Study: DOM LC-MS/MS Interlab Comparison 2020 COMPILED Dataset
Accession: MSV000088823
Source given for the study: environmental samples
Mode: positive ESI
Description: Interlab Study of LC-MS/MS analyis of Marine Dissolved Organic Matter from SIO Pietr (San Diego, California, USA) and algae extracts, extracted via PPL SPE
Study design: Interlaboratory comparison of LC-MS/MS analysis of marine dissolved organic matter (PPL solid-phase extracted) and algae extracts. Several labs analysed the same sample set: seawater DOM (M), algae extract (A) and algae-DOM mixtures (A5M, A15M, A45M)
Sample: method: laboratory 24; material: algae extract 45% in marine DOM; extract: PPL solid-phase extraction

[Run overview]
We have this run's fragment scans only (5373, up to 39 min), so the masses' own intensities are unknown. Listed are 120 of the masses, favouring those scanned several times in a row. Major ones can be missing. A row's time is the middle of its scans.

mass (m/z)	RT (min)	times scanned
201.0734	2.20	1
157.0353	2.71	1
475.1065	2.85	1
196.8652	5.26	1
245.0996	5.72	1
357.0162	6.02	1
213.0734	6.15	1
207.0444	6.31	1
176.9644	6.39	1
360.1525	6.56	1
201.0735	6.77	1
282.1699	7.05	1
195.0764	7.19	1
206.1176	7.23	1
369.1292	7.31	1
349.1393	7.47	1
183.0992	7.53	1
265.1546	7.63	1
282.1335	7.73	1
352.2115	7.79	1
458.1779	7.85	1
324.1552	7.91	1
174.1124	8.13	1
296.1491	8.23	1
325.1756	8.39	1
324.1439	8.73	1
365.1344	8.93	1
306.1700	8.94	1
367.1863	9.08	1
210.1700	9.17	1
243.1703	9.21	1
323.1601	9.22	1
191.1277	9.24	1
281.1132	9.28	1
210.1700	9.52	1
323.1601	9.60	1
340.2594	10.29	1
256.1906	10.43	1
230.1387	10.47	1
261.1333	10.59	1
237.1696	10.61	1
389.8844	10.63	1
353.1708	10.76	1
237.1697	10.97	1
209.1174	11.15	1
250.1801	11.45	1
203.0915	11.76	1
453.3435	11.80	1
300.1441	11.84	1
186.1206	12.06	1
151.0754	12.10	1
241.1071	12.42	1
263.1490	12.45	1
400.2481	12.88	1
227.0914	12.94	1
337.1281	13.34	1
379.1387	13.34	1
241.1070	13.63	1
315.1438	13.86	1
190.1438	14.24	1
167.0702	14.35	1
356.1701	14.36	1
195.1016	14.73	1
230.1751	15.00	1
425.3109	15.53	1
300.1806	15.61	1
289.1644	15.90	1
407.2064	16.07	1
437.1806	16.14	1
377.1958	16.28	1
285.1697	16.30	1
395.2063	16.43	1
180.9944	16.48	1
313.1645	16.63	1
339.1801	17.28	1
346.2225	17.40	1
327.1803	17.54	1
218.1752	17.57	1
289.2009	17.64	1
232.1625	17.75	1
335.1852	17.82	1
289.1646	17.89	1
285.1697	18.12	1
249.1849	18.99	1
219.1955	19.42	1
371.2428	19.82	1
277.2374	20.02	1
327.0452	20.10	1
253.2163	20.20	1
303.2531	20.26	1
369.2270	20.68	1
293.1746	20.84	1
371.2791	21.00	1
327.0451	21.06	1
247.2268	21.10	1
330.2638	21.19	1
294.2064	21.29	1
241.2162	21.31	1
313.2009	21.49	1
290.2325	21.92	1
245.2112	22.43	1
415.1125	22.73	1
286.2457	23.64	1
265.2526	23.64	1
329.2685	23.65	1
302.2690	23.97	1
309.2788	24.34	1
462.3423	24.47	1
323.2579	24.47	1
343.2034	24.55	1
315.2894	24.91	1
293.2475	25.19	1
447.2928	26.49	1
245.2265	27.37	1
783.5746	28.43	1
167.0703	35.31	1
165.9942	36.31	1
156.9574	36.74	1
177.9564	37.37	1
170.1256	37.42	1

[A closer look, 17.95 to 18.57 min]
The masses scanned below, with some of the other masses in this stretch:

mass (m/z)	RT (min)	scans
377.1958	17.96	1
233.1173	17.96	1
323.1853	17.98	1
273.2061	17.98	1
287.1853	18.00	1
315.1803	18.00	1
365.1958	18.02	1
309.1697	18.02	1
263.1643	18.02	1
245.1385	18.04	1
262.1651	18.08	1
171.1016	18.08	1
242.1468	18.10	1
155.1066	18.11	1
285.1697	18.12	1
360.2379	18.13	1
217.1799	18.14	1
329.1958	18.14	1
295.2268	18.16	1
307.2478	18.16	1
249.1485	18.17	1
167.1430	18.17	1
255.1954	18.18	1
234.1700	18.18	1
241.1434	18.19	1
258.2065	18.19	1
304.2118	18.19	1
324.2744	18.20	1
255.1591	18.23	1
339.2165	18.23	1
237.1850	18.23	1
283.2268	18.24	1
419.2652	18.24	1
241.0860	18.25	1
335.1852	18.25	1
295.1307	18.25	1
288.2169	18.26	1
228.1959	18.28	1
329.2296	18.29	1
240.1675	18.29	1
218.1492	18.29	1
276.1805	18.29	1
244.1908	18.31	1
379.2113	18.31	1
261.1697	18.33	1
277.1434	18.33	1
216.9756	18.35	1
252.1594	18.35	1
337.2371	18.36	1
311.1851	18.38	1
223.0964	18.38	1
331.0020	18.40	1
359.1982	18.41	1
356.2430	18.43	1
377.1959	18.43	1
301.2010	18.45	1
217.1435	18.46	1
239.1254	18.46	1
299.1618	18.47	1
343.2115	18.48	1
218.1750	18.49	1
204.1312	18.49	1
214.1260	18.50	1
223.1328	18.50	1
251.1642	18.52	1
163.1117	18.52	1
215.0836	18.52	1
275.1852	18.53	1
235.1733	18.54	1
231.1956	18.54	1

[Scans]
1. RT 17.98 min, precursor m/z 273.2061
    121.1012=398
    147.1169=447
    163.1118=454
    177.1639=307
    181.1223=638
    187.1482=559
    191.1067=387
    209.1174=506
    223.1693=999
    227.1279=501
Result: C15H29O4+; most likely C15H28O4 as [M+H]+. No structure assigned.
Fragment ions:
121.1012 C9H13+
147.1169 C11H15+
177.1639 C13H21+
187.1482 C14H19+
223.1693 C14H23O2+

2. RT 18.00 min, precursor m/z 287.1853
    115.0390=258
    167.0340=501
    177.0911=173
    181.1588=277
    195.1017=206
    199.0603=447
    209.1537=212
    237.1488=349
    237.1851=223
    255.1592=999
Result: C15H27O5+; most likely C15H26O5 as [M+H]+. No structure assigned.
Fragment ions:
115.0390 C5H7O3+ loss of C10H20O2
181.1588 C12H21O+ loss of C3H6O4
209.1537 C13H21O2+ loss of C2H6O3
237.1488 C14H21O3+
255.1592 C14H23O4+ loss of CH4O

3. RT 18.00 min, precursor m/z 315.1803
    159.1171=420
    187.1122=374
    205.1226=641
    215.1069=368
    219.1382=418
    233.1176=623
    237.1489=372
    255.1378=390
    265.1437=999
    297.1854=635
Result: C16H27O6+; most likely C16H26O6 as [M+H]+. No structure assigned.
Fragment ions:
159.1171 C12H15+
187.1122 C13H15O+
205.1226 C13H17O2+
215.1069 C14H15O2+
219.1382 C14H19O2+
233.1176 C14H17O3+
237.1489 C14H21O3+ loss of C2H6O3
265.1437 C15H21O4+

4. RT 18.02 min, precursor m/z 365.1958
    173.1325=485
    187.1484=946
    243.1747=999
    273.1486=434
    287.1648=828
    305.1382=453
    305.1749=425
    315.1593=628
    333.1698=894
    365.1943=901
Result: C20H29O6+; most likely C20H28O6 as [M+H]+. No structure assigned.
Candidates for C20H28O6 [M+H]+, with the chance of each:
COC1CC2(CCC3(CCC4OC(=O)C5(C)CCCC3(C)C45)O2)C(=O)O1 (0.06)
Penioxalicin, C=C1CC2OC(=O)C(C)C2C(C)(CC(=O)O)C1CCC(C)=C(C)C(=O)O (0.05)
other (0.89)
Fragment ions:
173.1325 C13H17+ loss of C7H12O6
187.1484 C14H19+ loss of C6H10O6
243.1747 C17H23O+ loss of C3H6O5
273.1486 C17H21O3+ loss of C3H8O3
287.1648 C18H23O3+ loss of C2H6O3
305.1382 C17H21O5+ loss of C3H8O
305.1749 C18H25O4+ loss of C2H4O2
315.1593 C19H23O4+
333.1698 C19H25O5+ loss of CH4O
365.1943 precursor

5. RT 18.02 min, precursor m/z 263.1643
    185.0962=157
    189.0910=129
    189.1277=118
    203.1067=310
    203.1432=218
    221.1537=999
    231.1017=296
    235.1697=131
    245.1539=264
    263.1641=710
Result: Composition C16H23O3+; not identified further.
Fragment ions:
185.0962 C13H13O+
189.0910 C12H13O2+ loss of C4H10O
189.1277 C13H17O+ loss of C3H6O2
203.1067 C13H15O2+ loss of C3H8O
203.1432 C14H19O+ loss of C2H4O2
221.1537 C14H21O2+ loss of C2H2O
235.1697 C15H23O2+ loss of CO
245.1539 C16H21O2+ loss of H2O
263.1641 precursor

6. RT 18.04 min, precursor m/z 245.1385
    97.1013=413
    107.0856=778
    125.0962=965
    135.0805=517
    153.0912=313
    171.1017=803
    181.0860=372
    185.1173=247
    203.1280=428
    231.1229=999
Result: C12H21O5+; most likely C12H20O5 as [M+H]+. No structure assigned.
Fragment ions:
97.1013 C7H13+ loss of C5H8O5
107.0856 C8H11+ loss of C4H10O5
125.0962 C8H13O+ loss of C4H8O4
135.0805 C9H11O+
153.0912 C9H13O2+ loss of C3H8O3
171.1017 C9H15O3+ loss of C3H6O2
181.0860 C10H13O3+
185.1173 C10H17O3+ loss of C2H4O2
203.1280 C10H19O4+ loss of C2H2O
231.1229 C11H19O5+ loss of CH2

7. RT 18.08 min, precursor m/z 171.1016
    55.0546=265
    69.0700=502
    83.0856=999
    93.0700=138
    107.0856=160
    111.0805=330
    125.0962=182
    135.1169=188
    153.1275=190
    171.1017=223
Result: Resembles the [M+H-H2O]+ spectrum of FA 13:1;O2 (m/z 227.1642); the precursor differs by -C4H8. Ion formula C9H15O3+. Treat the relationship as a lead only.
Fragment ions:
55.0546 C4H7+ loss of C5H8O3
69.0700 C5H9+ loss of C4H6O3
83.0856 C6H11+ loss of C3H4O3
93.0700 C7H9+ loss of C2H6O3
107.0856 C8H11+ loss of CH2O2 + H2O
111.0805 C7H11O+ loss of C2H4O2
125.0962 C8H13O+ loss of CH2O2
171.1017 precursor

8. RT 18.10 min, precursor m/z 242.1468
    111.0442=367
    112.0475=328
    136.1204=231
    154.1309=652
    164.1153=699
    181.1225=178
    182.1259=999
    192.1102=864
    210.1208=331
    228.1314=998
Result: Composition C13H21O4+; not identified further. What was isolated is the M+1 isotope of that ion.

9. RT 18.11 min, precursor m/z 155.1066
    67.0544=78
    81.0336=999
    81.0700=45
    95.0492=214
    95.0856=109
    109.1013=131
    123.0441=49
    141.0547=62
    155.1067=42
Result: Composition C9H15O2+; not identified further. This scan alone may not settle the call.
Fragment ions:
67.0544 C5H7+ loss of C4H8O2
81.0336 C5H5O+ loss of C4H10O
81.0700 C6H9+ loss of C3H6O2
95.0492 C6H7O+ loss of C3H8O
95.0856 C7H11+ loss of C2H4O2
109.1013 C8H13+ loss of CH2O2
155.1067 precursor

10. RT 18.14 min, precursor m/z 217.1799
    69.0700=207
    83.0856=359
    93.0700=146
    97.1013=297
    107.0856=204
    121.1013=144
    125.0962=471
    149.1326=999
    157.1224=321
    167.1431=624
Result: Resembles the [M+H]+ spectrum of Dodecanedioic acid (O=C(O)CCCCCCCCCCC(=O)O, m/z 231.1591); the precursor differs by +H2 -O. Ion C12H25O3+, neutral C12H24O3. The scaffold is a hypothesis.
Fragment ions:
69.0700 C5H9+ loss of C7H16O3
83.0856 C6H11+ loss of C6H14O3
93.0700 C7H9+
97.1013 C7H13+ loss of C5H12O3
107.0856 C8H11+
121.1013 C9H13+
149.1326 C11H17+
167.1431 C11H19O+

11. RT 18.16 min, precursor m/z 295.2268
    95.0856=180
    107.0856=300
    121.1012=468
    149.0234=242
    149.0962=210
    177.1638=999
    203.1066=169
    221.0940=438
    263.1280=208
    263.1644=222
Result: C18H31O3+; most likely C18H30O3 as [M+H]+. No structure assigned.
Fragment ions:
95.0856 C7H11+
107.0856 C8H11+ loss of C10H20O3
121.1012 C9H13+ loss of C9H18O3
149.0962 C10H13O+ loss of C8H18O2
177.1638 C13H21+ loss of C5H10O3

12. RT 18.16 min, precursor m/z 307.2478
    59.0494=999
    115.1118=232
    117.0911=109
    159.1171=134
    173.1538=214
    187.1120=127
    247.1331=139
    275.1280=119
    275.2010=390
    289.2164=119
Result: C16H35O5+; most likely C16H34O5 as [M+H]+. No structure assigned. Class: Organooxygen compounds.
Fragment ions:
59.0494 C3H7O+
115.1118 C7H15O+ loss of C9H20O4
117.0911 C6H13O2+ loss of C10H22O3
159.1171 C12H15+
173.1538 C10H21O2+ loss of C6H14O3

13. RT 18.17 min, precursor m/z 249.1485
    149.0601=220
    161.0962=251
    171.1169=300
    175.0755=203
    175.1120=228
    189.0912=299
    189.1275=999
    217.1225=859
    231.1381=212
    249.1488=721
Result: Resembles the [M+H]+ spectrum of a known compound (CC1C(=O)OC2C1CCC1(C)C(=O)C(=O)C(O)C(C)C21, m/z 281.1384); the precursor differs by -O2. Ion C15H21O3+, neutral C15H20O3. The scaffold is a hypothesis.
Fragment ions:
161.0962 C11H13O+ loss of C4H8O2
171.1169 C13H15+ loss of C2H6O3
175.0755 C11H11O2+ loss of C4H10O
175.1120 C12H15O+ loss of C3H6O2
189.0912 C12H13O2+ loss of C3H8O
189.1275 C13H17O+ loss of C2H4O2
217.1225 C14H17O2+ loss of CH4O
231.1381 C15H19O2+ loss of H2O
249.1488 precursor

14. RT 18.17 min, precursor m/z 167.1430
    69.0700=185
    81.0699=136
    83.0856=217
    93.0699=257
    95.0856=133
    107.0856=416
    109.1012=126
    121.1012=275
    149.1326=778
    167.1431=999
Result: Composition C11H19O+; not identified further.
Fragment ions:
69.0700 C5H9+ loss of C6H10O
81.0699 C6H9+ loss of C5H10O
83.0856 C6H11+ loss of C5H8O
93.0699 C7H9+ loss of C4H10O
95.0856 C7H11+ loss of C4H8O
107.0856 C8H11+ loss of C3H8O
109.1012 C8H13+ loss of C3H6O
121.1012 C9H13+ loss of C2H6O
149.1326 C11H17+ loss of H2O
167.1431 precursor

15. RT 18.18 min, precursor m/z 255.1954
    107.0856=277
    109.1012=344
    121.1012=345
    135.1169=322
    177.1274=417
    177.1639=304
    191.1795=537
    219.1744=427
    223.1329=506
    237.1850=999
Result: C15H27O3+; most likely C15H26O3 as [M+H]+. No structure assigned.
Fragment ions:
107.0856 C8H11+ loss of C7H16O3
109.1012 C8H13+ loss of C7H14O3
121.1012 C9H13+ loss of C6H14O3
135.1169 C10H15+ loss of C5H12O3
177.1274 C12H17O+
177.1639 C13H21+ loss of C2H6O3
191.1795 C14H23+ loss of CH2O2 + H2O
219.1744 C15H23O+ loss of 2 H2O
237.1850 C15H25O2+ loss of H2O

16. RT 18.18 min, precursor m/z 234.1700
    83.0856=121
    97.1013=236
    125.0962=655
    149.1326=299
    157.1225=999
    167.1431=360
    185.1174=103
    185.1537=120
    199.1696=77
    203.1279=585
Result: C11H24NO4+; most likely C11H20O4 as [M+NH4]+. No structure assigned.
Fragment ions:
83.0856 C6H11+ loss of C5H13NO4
97.1013 C7H13+ loss of C4H11NO4
125.0962 C8H13O+
157.1225 C9H17O2+ loss of C2H7NO2
185.1174 C10H17O3+
203.1279 C10H19O4+ loss of CH5N

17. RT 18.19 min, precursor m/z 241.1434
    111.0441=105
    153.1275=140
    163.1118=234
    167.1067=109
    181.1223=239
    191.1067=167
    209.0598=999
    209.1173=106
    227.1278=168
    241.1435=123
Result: C13H21O4+; most likely C13H20O4 as [M+H]+. No structure assigned.
Fragment ions:
111.0441 C6H7O2+ loss of C7H14O2
153.1275 C10H17O+ loss of C3H4O3
163.1118 C11H15O+ loss of C2H6O3
167.1067 C10H15O2+ loss of C3H6O2
181.1223 C11H17O2+ loss of C2H4O2
191.1067 C12H15O2+
209.1173 C12H17O3+ loss of CH4O
227.1278 C12H19O4+ loss of CH2
241.1435 precursor

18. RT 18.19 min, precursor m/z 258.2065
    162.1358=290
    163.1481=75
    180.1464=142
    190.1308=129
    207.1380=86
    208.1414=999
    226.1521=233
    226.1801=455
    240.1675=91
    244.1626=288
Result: Composition C14H28NO3+; not identified further. This ion alone may not settle the call. Some main peaks are unassigned, so the spectrum may be mixed.

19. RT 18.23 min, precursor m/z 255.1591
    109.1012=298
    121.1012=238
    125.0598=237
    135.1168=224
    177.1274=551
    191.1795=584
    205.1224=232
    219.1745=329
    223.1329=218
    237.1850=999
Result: C14H23O4+; most likely C14H22O4 as [M+H]+. No structure assigned.
Fragment ions:
109.1012 C8H13+ loss of C6H10O4
121.1012 C9H13+ loss of C5H10O4
125.0598 C7H9O2+ loss of C7H14O2
135.1168 C10H15+ loss of C4H8O4
177.1274 C12H17O+ loss of C2H6O3
205.1224 C13H17O2+
223.1329 C13H19O3+ loss of CH4O

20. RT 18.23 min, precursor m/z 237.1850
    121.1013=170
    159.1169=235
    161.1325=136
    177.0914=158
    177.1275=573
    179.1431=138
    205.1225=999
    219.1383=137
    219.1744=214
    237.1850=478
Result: Appears at about the same time as scan 15, and together they fit one molecule, C15H26O3, as [M+H]+ there and [M+H-H2O]+ here. That would make the ion C15H25O2+.
Fragment ions:
121.1013 C9H13+ loss of C6H12O2
159.1169 C12H15+
161.1325 C12H17+ loss of C3H8O2
177.1275 C12H17O+ loss of C3H8O
179.1431 C12H19O+ loss of C3H6O
219.1744 C15H23O+ loss of H2O
237.1850 precursor

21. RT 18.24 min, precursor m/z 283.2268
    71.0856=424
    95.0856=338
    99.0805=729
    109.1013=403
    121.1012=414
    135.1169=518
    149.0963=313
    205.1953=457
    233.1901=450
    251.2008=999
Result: C17H31O3+; most likely C17H30O3 as [M+H]+. No structure assigned.
Fragment ions:
71.0856 C5H11+
95.0856 C7H11+ loss of C10H20O3
99.0805 C6H11O+ loss of C11H20O2
109.1013 C8H13+ loss of C9H18O3
121.1012 C9H13+ loss of C8H18O3
135.1169 C10H15+ loss of C7H16O3
149.0963 C10H13O+
205.1953 C15H25+ loss of C2H6O3
233.1901 C16H25O+
251.2008 C16H27O2+ loss of CH4O

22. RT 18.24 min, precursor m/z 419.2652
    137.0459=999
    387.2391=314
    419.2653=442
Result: C22H35N4O4+; most likely C22H34N4O4 as [M+H]+. No structure assigned.
Fragment ions:
137.0459 C5H5N4O+
387.2391 C21H31N4O3+ loss of CH4O
419.2653 precursor

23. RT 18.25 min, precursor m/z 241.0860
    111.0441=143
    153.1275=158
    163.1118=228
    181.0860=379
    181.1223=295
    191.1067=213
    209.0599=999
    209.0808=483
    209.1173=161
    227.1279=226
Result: C15H13O3+; most likely C15H12O3 as [M+H]+. No structure assigned. Some main peaks are unassigned, so the spectrum may be mixed.

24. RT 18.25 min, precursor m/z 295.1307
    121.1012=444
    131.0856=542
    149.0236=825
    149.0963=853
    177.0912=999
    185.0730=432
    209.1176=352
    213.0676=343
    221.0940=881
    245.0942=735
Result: Reads as calcium adduct ion (CaC10H25NO6+).

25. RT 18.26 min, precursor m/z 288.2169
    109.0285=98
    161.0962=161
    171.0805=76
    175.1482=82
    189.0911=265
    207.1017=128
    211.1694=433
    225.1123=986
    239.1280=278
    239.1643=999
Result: C15H30NO4+; most likely C15H26O4 as [M+NH4]+. No structure assigned. Some main peaks are unassigned, so the spectrum may be mixed.

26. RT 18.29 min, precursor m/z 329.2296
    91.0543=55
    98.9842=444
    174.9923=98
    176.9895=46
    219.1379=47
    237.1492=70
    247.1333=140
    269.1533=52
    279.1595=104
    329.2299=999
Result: Ion formula probably C16H34NaO5+. This ion alone may not settle the call.

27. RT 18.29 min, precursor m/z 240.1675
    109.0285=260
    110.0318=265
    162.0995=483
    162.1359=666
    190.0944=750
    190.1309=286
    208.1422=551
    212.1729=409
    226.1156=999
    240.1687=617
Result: Ion formula probably C14H23O3+. What was isolated is the M+1 isotope of that ion.

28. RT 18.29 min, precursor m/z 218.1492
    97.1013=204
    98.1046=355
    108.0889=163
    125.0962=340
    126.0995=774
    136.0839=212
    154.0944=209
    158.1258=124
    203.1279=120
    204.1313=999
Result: No confident match or formula.

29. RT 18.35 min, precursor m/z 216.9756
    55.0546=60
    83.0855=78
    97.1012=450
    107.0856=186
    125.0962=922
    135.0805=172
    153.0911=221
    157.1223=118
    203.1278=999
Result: No annotation.

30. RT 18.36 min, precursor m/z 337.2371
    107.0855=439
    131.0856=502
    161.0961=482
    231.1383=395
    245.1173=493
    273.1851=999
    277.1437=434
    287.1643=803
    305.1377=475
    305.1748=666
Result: C20H33O4+; most likely C20H32O4 as [M+H]+. No structure assigned.
Fragment ions:
107.0855 C8H11+
131.0856 C10H11+
161.0961 C11H13O+ loss of C9H20O3
273.1851 C18H25O2+

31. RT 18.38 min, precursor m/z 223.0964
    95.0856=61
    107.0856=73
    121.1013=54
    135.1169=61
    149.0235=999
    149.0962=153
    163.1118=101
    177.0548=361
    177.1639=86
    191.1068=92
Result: [M+H]+ of C12H14O4; a weak lead is Diethyl phthalate, CCOC(=O)c1ccccc1C(=O)OCC or something close to it.
Candidates for C12H14O4 [M+H]+, with the chance of each:
Diethyl phthalate, CCOC(=O)c1ccccc1C(=O)OCC (0.23)
other (0.77)
Fragment ions:
95.0856 C7H11+ loss of C5H4O4
107.0856 C8H11+ loss of C4H4O4
121.1013 C9H13+ loss of C3H2O4
135.1169 C10H15+ loss of C2O4
149.0235 C8H5O3+ loss of C4H10O
149.0962 C10H13O+ loss of C2H2O3
177.0548 C10H9O3+ loss of C2H6O

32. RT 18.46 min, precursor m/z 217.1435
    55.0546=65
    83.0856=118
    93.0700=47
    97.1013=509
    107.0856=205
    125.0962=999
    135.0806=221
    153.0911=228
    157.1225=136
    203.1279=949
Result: [M+H]+ of C11H20O4; a weak lead is Dimethyl azelate, COC(=O)CCCCCCCC(=O)OC or something close to it. Class: Fatty Acyls.
Candidates for C11H20O4 [M+H]+, with the chance of each:
Dimethyl azelate, COC(=O)CCCCCCCC(=O)OC (0.41)
10-Methoxy-10-oxodecanoic acid, COC(=O)CCCCCCCCC(=O)O (0.04)
other (0.55)
Fragment ions:
55.0546 C4H7+ loss of C7H14O4
83.0856 C6H11+ loss of C5H10O4
93.0700 C7H9+
97.1013 C7H13+ loss of C4H8O4
107.0856 C8H11+
125.0962 C8H13O+ loss of C3H8O3
135.0806 C9H11O+
153.0911 C9H13O2+
157.1225 C9H17O2+ loss of C2H4O2
203.1279 C10H19O4+ loss of CH2

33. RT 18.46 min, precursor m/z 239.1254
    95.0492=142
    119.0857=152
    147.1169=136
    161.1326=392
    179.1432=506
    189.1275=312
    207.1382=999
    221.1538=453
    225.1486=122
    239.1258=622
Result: Ion formula probably C11H20NaO4+. Some main peaks are unassigned, so the spectrum may be mixed.

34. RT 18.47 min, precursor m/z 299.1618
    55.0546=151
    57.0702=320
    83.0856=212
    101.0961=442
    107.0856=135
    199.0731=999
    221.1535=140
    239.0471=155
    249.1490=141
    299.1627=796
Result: [M+H]+ of C12H27O6P; probably Bis(2-butoxyethyl) hydrogen phosphate, CCCCOCCOP(=O)(O)OCCOCCCC or a near isomer. Class: Organic phosphoric acids and derivatives.
Candidates for C12H27O6P [M+H]+, with the chance of each:
Bis(2-butoxyethyl) hydrogen phosphate, CCCCOCCOP(=O)(O)OCCOCCCC (0.36)
bis[2-(2-methylpropoxy)ethyl] hydrogen phosphate, CC(C)COCCOP(=O)(O)OCCOCC(C)C (0.03)
other (0.61)
Fragment ions:
55.0546 C4H7+
57.0702 C4H9+
83.0856 C6H11+
101.0961 C6H13O+ loss of C6H15O5P
107.0856 C8H11+
199.0731 C6H16O5P+ loss of C6H12O
299.1627 precursor

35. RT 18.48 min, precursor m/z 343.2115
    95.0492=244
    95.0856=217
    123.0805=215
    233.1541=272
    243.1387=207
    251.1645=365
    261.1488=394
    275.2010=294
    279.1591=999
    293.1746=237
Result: C18H31O6+; most likely C18H30O6 as [M+H]+. No structure assigned.
Fragment ions:
95.0492 C6H7O+
95.0856 C7H11+
123.0805 C8H11O+
233.1541 C15H21O2+
243.1387 C16H19O2+
251.1645 C15H23O3+ loss of C3H8O3
261.1488 C16H21O3+
279.1591 C16H23O4+
293.1746 C17H25O4+

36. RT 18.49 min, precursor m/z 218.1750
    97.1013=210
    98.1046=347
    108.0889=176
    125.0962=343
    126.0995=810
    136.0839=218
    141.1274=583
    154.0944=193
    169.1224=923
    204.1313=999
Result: C11H24NO3+; most likely C11H20O3 as [M+NH4]+. No structure assigned. Some main peaks are unassigned, so the spectrum may be mixed.

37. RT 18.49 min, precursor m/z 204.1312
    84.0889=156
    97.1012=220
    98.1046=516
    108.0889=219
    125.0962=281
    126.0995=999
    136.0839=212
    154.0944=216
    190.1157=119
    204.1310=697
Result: Composition C10H19O4+; not identified further. What was isolated is the M+1 isotope of that ion.

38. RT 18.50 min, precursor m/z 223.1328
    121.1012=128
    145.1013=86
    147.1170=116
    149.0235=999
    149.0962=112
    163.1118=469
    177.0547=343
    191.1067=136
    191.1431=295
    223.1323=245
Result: C13H19O3+; most likely C13H18O3 as [M+H]+. No structure assigned.

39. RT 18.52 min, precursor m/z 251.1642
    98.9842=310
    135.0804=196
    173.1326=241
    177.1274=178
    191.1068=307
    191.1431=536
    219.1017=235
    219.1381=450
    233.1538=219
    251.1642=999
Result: C15H23O3+; most likely C15H22O3 as [M+H]+. No structure assigned.
Fragment ions:
135.0804 C9H11O+ loss of C6H12O2
173.1326 C13H17+ loss of C2H6O3
177.1274 C12H17O+ loss of C3H6O2
191.1068 C12H15O2+ loss of C3H8O
191.1431 C13H19O+ loss of C2H4O2
219.1381 C14H19O2+ loss of CH4O
233.1538 C15H21O2+ loss of H2O
251.1642 precursor

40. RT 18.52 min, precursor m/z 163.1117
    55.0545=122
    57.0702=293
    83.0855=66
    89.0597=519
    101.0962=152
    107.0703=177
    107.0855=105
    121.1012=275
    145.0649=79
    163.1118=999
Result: Composition C11H15O+; not identified further.
Fragment ions:
55.0545 C4H7+ loss of C7H8O
57.0702 C4H9+ loss of C7H6O
83.0855 C6H11+ loss of C5H4O
107.0855 C8H11+ loss of C3H4O
121.1012 C9H13+ loss of C2H2O
163.1118 precursor

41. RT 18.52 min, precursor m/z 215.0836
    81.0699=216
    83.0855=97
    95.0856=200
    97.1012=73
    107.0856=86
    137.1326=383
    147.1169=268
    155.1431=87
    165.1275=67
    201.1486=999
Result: Composition C11H16ClO2+; not identified further. This scan alone may not settle the call. Some main peaks are unassigned, so the spectrum may be mixed.

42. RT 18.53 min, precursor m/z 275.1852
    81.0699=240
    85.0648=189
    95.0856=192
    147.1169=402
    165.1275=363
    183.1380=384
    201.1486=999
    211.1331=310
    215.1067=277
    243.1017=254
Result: C14H27O5+; most likely C14H26O5 as [M+H]+. No structure assigned.
Fragment ions:
81.0699 C6H9+ loss of C8H18O5
85.0648 C5H9O+ loss of C9H18O4
95.0856 C7H11+ loss of C7H16O5
147.1169 C11H15+
165.1275 C11H17O+
183.1380 C11H19O2+ loss of C3H8O3
201.1486 C11H21O3+ loss of C3H6O2
211.1331 C12H19O3+

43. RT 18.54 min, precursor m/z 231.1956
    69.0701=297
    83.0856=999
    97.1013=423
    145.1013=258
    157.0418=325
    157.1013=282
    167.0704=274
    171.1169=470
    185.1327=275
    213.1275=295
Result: C13H27O3+; most likely C13H26O3 as [M+H]+. No structure assigned.

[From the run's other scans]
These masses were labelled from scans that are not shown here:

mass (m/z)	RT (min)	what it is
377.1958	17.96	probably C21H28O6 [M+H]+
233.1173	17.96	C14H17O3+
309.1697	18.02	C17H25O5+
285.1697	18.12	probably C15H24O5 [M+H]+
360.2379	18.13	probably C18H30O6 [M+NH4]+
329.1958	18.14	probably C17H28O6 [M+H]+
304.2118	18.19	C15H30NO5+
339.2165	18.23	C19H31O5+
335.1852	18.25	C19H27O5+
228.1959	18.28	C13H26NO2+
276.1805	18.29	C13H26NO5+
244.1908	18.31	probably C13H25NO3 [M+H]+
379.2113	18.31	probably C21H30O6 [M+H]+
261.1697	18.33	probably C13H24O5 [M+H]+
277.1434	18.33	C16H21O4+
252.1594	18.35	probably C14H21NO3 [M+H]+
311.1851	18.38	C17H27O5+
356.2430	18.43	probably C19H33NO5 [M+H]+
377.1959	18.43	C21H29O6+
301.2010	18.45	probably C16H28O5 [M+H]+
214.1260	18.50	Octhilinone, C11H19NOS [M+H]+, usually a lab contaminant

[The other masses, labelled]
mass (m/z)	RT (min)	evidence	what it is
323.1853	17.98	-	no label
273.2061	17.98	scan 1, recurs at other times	probably C15H28O4 [M+H]+ (perhaps background, or a peak's tail)
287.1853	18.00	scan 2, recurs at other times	probably C15H26O5 [M+H]+ (perhaps background, or a peak's tail)
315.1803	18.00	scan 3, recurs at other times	probably C16H26O6 [M+H]+ (perhaps background, or a peak's tail)
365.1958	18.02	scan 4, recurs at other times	probably C20H28O6 [M+H]+ (perhaps background, or a peak's tail)
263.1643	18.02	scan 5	C16H23O3+
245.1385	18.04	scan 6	probably C12H20O5 [M+H]+
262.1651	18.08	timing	probably [M+NH4]+ of the molecule that gives 245.1385 (C12H20O5)
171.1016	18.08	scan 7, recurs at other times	C9H15O3+ (perhaps background, or a peak's tail)
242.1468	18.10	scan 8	perhaps an isotope peak of C13H21O4+
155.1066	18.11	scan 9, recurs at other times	probably C9H15O2+ (perhaps background, or a peak's tail)
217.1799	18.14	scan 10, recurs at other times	probably C12H24O3 [M+H]+ (perhaps background, or a peak's tail)
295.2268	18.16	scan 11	probably C18H30O3 [M+H]+
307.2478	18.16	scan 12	probably C16H34O5 [M+H]+
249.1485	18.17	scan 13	probably C15H20O3 [M+H]+
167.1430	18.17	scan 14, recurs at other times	C11H19O+ (perhaps background, or a peak's tail)
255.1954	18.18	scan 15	probably C15H26O3 [M+H]+
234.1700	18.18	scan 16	probably C11H20O4 [M+NH4]+
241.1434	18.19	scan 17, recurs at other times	probably C13H20O4 [M+H]+ (perhaps background, or a peak's tail)
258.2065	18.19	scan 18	probably C14H28NO3+ (the spectrum may be mixed)
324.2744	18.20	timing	probably [M+NH4]+ of the molecule that gives 307.2478 (C16H34O5)
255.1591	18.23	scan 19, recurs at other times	probably C14H22O4 [M+H]+ (perhaps background, or a peak's tail)
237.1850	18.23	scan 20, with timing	probably [M+H-H2O]+ of the molecule that gives 255.1954 (C15H26O3)
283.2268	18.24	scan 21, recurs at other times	probably C17H30O3 [M+H]+ (perhaps background, or a peak's tail)
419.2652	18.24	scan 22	probably C22H34N4O4 [M+H]+
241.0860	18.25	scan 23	probably C15H12O3 [M+H]+ (the spectrum may be mixed)
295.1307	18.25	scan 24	probably a calcium adduct ion
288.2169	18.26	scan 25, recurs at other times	probably C15H26O4 [M+NH4]+ (the spectrum may be mixed) (perhaps background, or a peak's tail)
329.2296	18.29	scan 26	tentatively C16H34NaO5+
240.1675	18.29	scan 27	perhaps an isotope peak of C14H23O3+
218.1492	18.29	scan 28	no label
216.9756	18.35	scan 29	no label
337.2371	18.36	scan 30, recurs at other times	probably C20H32O4 [M+H]+ (perhaps background, or a peak's tail)
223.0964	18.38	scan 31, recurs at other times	tentatively Diethyl phthalate or an isomer, C12H14O4 [M+H]+, usually a lab contaminant (perhaps background, or a peak's tail)
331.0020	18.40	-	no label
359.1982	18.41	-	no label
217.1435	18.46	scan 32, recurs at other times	tentatively Dimethyl azelate or an isomer, C11H20O4 [M+H]+ (perhaps background, or a peak's tail)
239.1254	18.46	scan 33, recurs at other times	tentatively C11H20NaO4+ (the spectrum may be mixed) (perhaps background, or a peak's tail)
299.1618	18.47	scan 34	likely Bis(2-butoxyethyl) hydrogen phosphate or an isomer, C12H27O6P [M+H]+, usually a lab contaminant
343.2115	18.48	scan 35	probably C18H30O6 [M+H]+
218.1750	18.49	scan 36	probably C11H20O3 [M+NH4]+ (the spectrum may be mixed)
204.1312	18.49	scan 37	perhaps an isotope peak of C10H19O4+
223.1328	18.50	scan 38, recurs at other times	probably C13H18O3 [M+H]+ (perhaps background, or a peak's tail)
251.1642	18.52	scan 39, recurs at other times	probably C15H22O3 [M+H]+ (perhaps background, or a peak's tail)
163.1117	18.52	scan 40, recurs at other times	C11H15O+ (perhaps background, or a peak's tail)
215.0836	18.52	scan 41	probably C11H16ClO2+ (the spectrum may be mixed)
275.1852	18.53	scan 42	probably C14H26O5 [M+H]+
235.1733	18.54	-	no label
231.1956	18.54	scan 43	probably C13H26O3 [M+H]+

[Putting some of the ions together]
- At 18.04 min, 2 masses probably come from one molecule, C12H20O5: 245.1385 [M+H]+ and 262.1651 [M+NH4]+.
- At 18.16 min, 2 masses probably come from one molecule, C16H34O5: 307.2478 [M+H]+ and 324.2744 [M+NH4]+.
- At 18.18 min, 2 masses probably come from one molecule, C15H26O3: 255.1954 [M+H]+ and 237.1850 [M+H-H2O]+.